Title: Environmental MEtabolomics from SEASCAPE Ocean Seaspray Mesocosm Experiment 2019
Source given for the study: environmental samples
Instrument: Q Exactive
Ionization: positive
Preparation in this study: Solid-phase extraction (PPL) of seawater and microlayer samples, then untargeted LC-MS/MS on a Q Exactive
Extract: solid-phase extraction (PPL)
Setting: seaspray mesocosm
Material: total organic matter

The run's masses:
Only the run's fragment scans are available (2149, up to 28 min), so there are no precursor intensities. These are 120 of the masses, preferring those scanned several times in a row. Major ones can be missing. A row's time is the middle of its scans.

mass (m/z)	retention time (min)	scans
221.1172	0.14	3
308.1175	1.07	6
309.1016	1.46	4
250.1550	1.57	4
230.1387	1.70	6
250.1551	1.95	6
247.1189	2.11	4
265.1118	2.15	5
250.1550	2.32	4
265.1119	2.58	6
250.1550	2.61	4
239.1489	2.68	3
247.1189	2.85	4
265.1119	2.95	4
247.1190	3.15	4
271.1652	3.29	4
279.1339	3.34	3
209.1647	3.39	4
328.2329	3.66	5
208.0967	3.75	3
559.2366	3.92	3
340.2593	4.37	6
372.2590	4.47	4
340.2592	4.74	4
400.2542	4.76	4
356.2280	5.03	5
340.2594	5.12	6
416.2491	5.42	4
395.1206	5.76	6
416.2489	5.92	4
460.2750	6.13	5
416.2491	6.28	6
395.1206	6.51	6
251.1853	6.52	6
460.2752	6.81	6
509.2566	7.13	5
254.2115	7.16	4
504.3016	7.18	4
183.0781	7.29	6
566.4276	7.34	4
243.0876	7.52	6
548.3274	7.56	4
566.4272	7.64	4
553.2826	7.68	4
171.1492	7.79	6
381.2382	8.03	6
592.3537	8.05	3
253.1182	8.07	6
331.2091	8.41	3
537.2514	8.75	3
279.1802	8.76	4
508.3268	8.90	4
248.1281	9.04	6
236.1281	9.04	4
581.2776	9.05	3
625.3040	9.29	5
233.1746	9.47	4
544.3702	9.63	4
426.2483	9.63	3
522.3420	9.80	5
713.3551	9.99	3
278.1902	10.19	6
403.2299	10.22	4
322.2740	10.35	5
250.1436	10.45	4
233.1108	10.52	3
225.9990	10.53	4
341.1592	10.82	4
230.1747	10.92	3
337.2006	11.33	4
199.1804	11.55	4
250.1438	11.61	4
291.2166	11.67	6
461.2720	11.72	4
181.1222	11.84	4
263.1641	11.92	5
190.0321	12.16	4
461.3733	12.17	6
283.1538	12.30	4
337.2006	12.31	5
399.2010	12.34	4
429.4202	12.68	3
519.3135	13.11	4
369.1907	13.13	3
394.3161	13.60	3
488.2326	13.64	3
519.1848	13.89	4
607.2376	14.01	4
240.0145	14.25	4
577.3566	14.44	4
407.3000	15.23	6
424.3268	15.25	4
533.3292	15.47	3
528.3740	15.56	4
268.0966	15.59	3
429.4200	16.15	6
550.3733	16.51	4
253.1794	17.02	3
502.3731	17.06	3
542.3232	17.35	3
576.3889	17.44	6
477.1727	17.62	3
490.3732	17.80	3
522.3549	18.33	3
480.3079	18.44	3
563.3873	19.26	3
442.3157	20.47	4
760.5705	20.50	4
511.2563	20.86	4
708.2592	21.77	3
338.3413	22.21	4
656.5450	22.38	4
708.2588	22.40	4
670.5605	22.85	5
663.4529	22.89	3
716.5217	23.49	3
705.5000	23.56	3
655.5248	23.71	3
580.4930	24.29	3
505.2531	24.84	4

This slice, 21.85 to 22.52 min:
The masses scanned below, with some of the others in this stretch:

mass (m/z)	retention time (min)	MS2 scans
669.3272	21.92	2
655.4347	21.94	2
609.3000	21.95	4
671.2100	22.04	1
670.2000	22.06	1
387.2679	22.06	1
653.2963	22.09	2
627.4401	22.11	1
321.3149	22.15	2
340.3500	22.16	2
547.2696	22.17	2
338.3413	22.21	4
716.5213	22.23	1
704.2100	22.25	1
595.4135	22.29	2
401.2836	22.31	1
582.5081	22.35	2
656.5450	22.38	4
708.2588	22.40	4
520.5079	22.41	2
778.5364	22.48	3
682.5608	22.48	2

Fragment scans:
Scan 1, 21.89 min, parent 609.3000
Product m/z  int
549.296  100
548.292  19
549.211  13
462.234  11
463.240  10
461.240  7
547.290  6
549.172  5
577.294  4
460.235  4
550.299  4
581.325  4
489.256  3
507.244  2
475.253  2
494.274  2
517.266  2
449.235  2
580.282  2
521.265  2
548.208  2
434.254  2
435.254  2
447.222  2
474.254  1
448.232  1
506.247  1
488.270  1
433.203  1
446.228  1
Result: Not annotated.

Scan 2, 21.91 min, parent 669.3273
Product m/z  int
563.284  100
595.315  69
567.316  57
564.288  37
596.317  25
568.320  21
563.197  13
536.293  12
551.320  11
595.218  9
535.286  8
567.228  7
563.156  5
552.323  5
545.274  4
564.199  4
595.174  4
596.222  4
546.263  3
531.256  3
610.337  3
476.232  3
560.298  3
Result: Likely formula C38H44N4O7 ([M+H]+, ion C38H45N4O7+). (p = 0.88). Class: Tetrapyrroles and derivatives. A better scan would help confirm this.
Assigned peaks:
595.315: C37H43N2O5+ (loss of CH2N2O2)
563.284: C31H39N4O6+
545.274: C31H37N4O5+
535.286: C37H35N4+
Structure candidates for C38H44N4O7 [M+H]+, most likely first:
CCc1c(C)c2[nH]c1=Cc1[nH]c3c(c1C)C(=O)C(C)(C(=O)OC)C3=C1NC(=Cc3[nH]c(c(CC(=O)OC)c3C)C=2)C(C)C1CCC(=O)OC 0.19
other 0.81

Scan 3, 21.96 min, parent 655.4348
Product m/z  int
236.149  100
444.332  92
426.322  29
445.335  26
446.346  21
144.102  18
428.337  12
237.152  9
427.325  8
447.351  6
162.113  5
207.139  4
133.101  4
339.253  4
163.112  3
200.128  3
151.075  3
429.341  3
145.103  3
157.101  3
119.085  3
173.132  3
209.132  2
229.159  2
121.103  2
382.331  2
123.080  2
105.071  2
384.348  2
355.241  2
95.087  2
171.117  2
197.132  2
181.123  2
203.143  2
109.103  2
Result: Ion formula probably C35H63N2O7S+. (p = 0.68).
Assigned peaks:
446.346: C24H48NO6+
444.332: C24H46NO6+
428.337: C24H46NO5+
426.322: C24H44NO5+
236.149: C10H22NO5+
162.113: C7H16NO3+
144.102: C7H14NO2+

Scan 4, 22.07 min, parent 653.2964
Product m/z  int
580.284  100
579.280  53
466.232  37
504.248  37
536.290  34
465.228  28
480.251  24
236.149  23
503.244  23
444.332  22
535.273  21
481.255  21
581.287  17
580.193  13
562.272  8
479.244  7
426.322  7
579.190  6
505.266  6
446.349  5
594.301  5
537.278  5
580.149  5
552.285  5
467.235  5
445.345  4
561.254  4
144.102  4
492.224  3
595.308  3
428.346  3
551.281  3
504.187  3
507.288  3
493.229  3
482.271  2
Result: Likely formula C37H40N4O7 ([M+H]+, ion C37H41N4O7+). A better scan would help confirm this. (p = 0.72).
Assigned peaks:
552.285: C34H38N3O4+
536.290: C34H38N3O3+
535.273: C35H37NO4+•
504.248: C29H34N3O5+
481.255: C27H35N3O5+•
479.244: C30H31N4O2+
466.232: C26H32N3O5+
465.228: C29H29N4O2+
236.149: C10H22NO5+

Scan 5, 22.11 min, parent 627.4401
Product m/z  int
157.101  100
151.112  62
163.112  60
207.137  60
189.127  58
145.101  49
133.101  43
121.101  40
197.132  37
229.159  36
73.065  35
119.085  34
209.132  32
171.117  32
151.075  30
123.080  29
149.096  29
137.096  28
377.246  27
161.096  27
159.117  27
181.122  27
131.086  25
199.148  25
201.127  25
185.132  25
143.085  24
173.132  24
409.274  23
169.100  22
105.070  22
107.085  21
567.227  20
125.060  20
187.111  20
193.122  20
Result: Composition C42H59O4+; not identified further. (p = 0.99). Class: Prenol lipids.
Assigned peaks:
409.274: C27H37O3+
377.246: C26H33O2+
229.159: C16H21O+
209.132: C16H17+
207.137: C13H19O2+
201.127: C14H17O+
199.148: C15H19+
197.132: C15H17+
193.122: C12H17O2+
189.127: C13H17O+
187.111: C13H15O+
185.132: C14H17+
181.122: C11H17O2+
173.132: C13H17+
171.117: C13H15+
169.100: C13H13+
163.112: C11H15O+
161.096: C11H13O+
159.117: C12H15+
157.101: C12H13+
151.112: C10H15O+
151.075: C9H11O2+
149.096: C10H13O+
145.101: C11H13+
143.085: C11H11+
137.096: C9H13O+
133.101: C10H13+
131.086: C10H11+
125.060: C7H9O2+
123.080: C8H11O+
121.101: C9H13+
119.085: C9H11+
107.085: C8H11+
105.070: C8H9+
73.065: C4H9O+

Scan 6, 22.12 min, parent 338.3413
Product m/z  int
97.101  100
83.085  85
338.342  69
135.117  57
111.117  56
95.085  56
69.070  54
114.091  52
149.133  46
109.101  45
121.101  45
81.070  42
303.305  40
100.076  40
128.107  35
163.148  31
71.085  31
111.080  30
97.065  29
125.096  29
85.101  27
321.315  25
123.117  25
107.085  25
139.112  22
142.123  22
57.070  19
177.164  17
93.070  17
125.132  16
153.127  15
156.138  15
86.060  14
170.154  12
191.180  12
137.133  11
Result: C22H43NO, seen as [M+H]+: FA 22:1 amide.
Assigned peaks:
338.342: C22H44NO+ precursor
321.315: C22H41O+ (loss of NH3)
303.305: C22H39+ (loss of H2O + NH3)
177.164: C13H21+
170.154: C10H20NO+
163.148: C12H19+
156.138: C9H18NO+
153.127: C10H17O+
149.133: C11H17+
142.123: C8H16NO+
139.112: C9H15O+
137.133: C10H17+
135.117: C10H15+
128.107: C7H14NO+
125.132: C9H17+
125.096: C8H13O+
123.117: C9H15+
121.101: C9H13+
114.091: C6H12NO+
111.117: C8H15+
111.080: C7H11O+
109.101: C8H13+
107.085: C8H11+
100.076: C5H10NO+
97.101: C7H13+
97.065: C6H9O+
95.085: C7H11+
93.070: C7H9+
86.060: C4H8NO+
85.101: C6H13+
83.085: C6H11+
81.070: C6H9+
71.085: C5H11+
69.070: C5H9+
57.070: C4H9+

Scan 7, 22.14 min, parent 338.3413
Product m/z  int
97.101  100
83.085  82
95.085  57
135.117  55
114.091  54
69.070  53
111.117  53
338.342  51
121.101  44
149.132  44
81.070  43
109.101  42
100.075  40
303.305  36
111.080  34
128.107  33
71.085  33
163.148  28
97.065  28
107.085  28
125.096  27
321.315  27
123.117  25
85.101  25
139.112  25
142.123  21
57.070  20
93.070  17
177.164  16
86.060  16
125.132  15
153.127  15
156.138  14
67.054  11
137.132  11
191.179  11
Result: FA 22:1 amide, C22H43NO, [M+H]+ (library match). Double-bond position and branching are not determined.
Assigned peaks:
338.342: C22H44NO+ precursor
321.315: C22H41O+ (loss of NH3)
303.305: C22H39+ (loss of H2O + NH3)
177.164: C13H21+
163.148: C12H19+
156.138: C9H18NO+
153.127: C10H17O+
149.132: C11H17+
142.123: C8H16NO+
139.112: C9H15O+
137.132: C10H17+
135.117: C10H15+
128.107: C7H14NO+
125.132: C9H17+
125.096: C8H13O+
123.117: C9H15+
121.101: C9H13+
114.091: C6H12NO+
111.117: C8H15+
111.080: C7H11O+
109.101: C8H13+
107.085: C8H11+
100.075: C5H10NO+
97.101: C7H13+
97.065: C6H9O+
95.085: C7H11+
93.070: C7H9+
86.060: C4H8NO+
85.101: C6H13+
83.085: C6H11+
81.070: C6H9+
71.085: C5H11+
69.070: C5H9+
67.054: C5H7+
57.070: C4H9+

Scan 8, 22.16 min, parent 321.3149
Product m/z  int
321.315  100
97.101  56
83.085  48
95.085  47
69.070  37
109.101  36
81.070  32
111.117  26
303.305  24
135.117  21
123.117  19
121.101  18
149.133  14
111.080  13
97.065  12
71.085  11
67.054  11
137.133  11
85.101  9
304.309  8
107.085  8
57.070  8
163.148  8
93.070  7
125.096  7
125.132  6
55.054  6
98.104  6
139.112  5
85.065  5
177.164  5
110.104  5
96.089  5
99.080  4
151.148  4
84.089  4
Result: Comes out with scan 6, and together they fit one molecule, C22H43NO, as [M+H]+ there and [M+H-NH3]+ here. So this ion is probably C22H41O+.
Assigned peaks:
321.315: C22H41O+ precursor
303.305: C22H39+ (loss of H2O)
177.164: C13H21+
163.148: C12H19+
151.148: C11H19+
149.133: C11H17+
139.112: C9H15O+
137.133: C10H17+
135.117: C10H15+
125.132: C9H17+
125.096: C8H13O+
123.117: C9H15+
121.101: C9H13+
111.117: C8H15+
111.080: C7H11O+
109.101: C8H13+
107.085: C8H11+
99.080: C6H11O+
97.101: C7H13+
97.065: C6H9O+
95.085: C7H11+
93.070: C7H9+
85.101: C6H13+
85.065: C5H9O+
83.085: C6H11+
81.070: C6H9+
71.085: C5H11+
69.070: C5H9+
67.054: C5H7+
57.070: C4H9+
55.054: C4H7+

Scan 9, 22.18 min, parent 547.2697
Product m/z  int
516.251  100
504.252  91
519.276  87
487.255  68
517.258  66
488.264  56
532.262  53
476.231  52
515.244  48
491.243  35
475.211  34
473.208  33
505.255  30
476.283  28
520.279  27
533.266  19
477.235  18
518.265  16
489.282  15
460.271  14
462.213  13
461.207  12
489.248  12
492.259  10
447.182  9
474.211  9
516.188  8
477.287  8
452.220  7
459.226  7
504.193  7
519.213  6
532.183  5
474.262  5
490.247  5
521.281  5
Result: Ion formula probably C34H35N4O3+.

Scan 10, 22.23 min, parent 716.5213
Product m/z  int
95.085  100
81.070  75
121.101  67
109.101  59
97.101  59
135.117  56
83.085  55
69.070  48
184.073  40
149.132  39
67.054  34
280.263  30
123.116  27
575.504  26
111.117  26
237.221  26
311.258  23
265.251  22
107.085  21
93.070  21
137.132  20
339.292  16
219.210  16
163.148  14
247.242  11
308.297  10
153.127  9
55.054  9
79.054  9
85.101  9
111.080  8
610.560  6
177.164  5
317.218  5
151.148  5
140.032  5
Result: Composition C39H75NO8P+; not identified further. (p = 1.00). Class: Glycerophospholipids.
Assigned peaks:
575.504: C37H67O4+
339.292: C24H37N+•
311.258: C19H35O3+
280.263: C18H34NO+
247.242: C18H31+
237.221: C16H29O+
219.210: C16H27+
184.073: C5H15NO4P+
177.164: C13H21+
163.148: C12H19+
153.127: C10H17O+
151.148: C11H19+
149.132: C11H17+
137.132: C10H17+
135.117: C10H15+
123.116: C9H15+
121.101: C9H13+
111.117: C8H15+
111.080: C7H11O+
109.101: C8H13+
107.085: C8H11+
97.101: C7H13+
95.085: C7H11+
93.070: C7H9+
85.101: C6H13+
83.085: C6H11+
81.070: C6H9+
79.054: C6H7+
69.070: C5H9+
67.054: C5H7+
55.054: C4H7+

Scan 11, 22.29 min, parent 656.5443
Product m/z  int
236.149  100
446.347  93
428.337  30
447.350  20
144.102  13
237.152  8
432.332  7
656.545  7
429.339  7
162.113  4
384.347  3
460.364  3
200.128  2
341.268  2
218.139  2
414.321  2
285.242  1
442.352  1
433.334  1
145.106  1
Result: DGTS or DGTA betaine lipid; DGTS 28:0; C38H73NO7; [M+H]+. Sum composition; the individual chains are not resolved.
Assigned peaks:
656.545: C38H74NO7+ precursor
446.347: C24H48NO6+
432.332: C23H46NO6+
428.337: C24H46NO5+
236.149: C10H22NO5+
144.102: C7H14NO2+

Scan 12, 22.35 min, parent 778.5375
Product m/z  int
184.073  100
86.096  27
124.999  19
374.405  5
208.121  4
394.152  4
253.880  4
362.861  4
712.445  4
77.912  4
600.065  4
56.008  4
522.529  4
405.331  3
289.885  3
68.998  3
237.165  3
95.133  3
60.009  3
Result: PC 36:6, C44H76NO8P, [M+H]+; phosphatidylcholine by its class-specific fragments.
Assigned peaks:
184.073: C5H15NO4P+
124.999: C2H6O4P+
86.096: C5H12N+

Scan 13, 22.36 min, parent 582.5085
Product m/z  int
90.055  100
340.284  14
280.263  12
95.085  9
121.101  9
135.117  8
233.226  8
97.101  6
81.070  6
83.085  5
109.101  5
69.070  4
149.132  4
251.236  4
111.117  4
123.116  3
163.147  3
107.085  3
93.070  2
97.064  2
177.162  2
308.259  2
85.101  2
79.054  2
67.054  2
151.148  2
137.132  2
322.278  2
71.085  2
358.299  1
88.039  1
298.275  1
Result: Composition C35H68NO5+; not identified further. (p = 1.00). Class: Carboxylic acids and derivatives.
Assigned peaks:
340.284: C20H38NO3+
280.263: C18H34NO+
233.226: C17H29+
149.132: C11H17+
135.117: C10H15+
121.101: C9H13+
109.101: C8H13+
97.101: C7H13+
95.085: C7H11+
90.055: C3H8NO2+
83.085: C6H11+
81.070: C6H9+
69.070: C5H9+

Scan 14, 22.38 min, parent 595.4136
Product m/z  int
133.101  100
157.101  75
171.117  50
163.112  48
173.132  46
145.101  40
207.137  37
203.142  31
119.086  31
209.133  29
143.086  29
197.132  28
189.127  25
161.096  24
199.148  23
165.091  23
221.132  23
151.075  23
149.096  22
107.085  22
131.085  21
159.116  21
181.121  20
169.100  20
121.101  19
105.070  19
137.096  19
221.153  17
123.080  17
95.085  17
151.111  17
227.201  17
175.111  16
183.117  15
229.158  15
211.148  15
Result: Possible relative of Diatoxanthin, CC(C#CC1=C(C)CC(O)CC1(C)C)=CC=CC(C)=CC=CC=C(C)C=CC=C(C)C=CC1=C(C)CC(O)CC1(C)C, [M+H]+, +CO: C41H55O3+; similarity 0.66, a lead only. Ranked ion formulas (unconfirmed): C41H55O3+ 0.74. If right, neutral C41H54O3, [M+H]+. Assuming C41H55O3+: fragments: 229.158 C16H21O+, 227.201 C14H27O2+, 221.153 C14H21O2+, 221.132 C17H17+, 211.148 C16H19+, 209.133 C16H17+, 207.137 C13H19O2+, 203.142 C14H19O+, 199.148 C15H19+, 197.132 C15H17+, 189.127 C13H17O+, 183.117 C14H15+, 181.121 C11H17O2+, 175.111 C12H15O+, 173.132 C13H17+, 171.117 C13H15+, 169.100 C13H13+, 165.091 C10H13O2+, 163.112 C11H15O+, 161.096 C11H13O+, 159.116 C12H15+, 157.101 C12H13+, 151.111 C10H15O+, 151.075 C9H11O2+, 149.096 C10H13O+, 145.101 C11H13+, 143.086 C11H11+, 137.096 C9H13O+, 133.101 C10H13+, 131.085 C10H11+, 123.080 C8H11O+, 121.101 C9H13+, 119.086 C9H11+, 107.085 C8H11+, 105.070 C8H9+, 95.085 C7H11+.

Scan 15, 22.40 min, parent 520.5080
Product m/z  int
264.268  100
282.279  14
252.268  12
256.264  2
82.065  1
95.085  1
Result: Lipid: Cer 18:1;O2/16:0 (C34H67NO3, [M+H-H2O]+).
Assigned peaks:
282.279: C18H36NO+
264.268: C18H34N+
252.268: C17H34N+

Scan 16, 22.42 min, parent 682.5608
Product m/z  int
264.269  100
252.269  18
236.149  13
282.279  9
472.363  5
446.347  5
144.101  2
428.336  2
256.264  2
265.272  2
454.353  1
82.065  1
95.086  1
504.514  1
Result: [M+H]+ of DGTS 30:1, C40H75NO7 (rule-based lipid annotation). Sum composition; the individual chains are not resolved.
Assigned peaks:
472.363: C26H50NO6+
446.347: C24H48NO6+
282.279: C18H36NO+
264.269: C18H34N+
252.269: C17H34N+
236.149: C10H22NO5+

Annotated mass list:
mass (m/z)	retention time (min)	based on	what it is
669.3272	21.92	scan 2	probably C38H44N4O7 [M+H]+
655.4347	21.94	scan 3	tentatively C35H63N2O7S+
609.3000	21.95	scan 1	no label
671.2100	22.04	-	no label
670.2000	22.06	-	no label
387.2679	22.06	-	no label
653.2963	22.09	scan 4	probably C37H40N4O7 [M+H]+
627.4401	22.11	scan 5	C42H59O4+
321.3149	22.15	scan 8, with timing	probably [M+H-NH3]+ of the molecule that gives 338.3413 (putatively FA 22:1 amide), usually a lab contaminant
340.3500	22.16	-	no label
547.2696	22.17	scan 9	tentatively C34H35N4O3+
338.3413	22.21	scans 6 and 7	putatively FA 22:1 amide, C22H43NO [M+H]+, usually a lab contaminant
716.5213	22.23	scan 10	C39H75NO8P+
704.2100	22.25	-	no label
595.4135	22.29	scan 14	no label
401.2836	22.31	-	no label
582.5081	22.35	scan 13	C35H68NO5+
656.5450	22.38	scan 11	DGTS 28:0, C38H73NO7 [M+H]+
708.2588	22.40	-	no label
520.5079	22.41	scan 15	Cer 18:1;O2/16:0, C34H67NO3 [M+H-H2O]+
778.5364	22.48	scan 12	PC 36:6, C44H76NO8P [M+H]+
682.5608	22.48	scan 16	DGTS 30:1, C40H75NO7 [M+H]+

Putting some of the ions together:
- At 22.21 min, 2 masses probably come from one molecule, putatively FA 22:1 amide (C22H43NO), usually a lab contaminant: 338.3413 [M+H]+ and 321.3149 [M+H-NH3]+.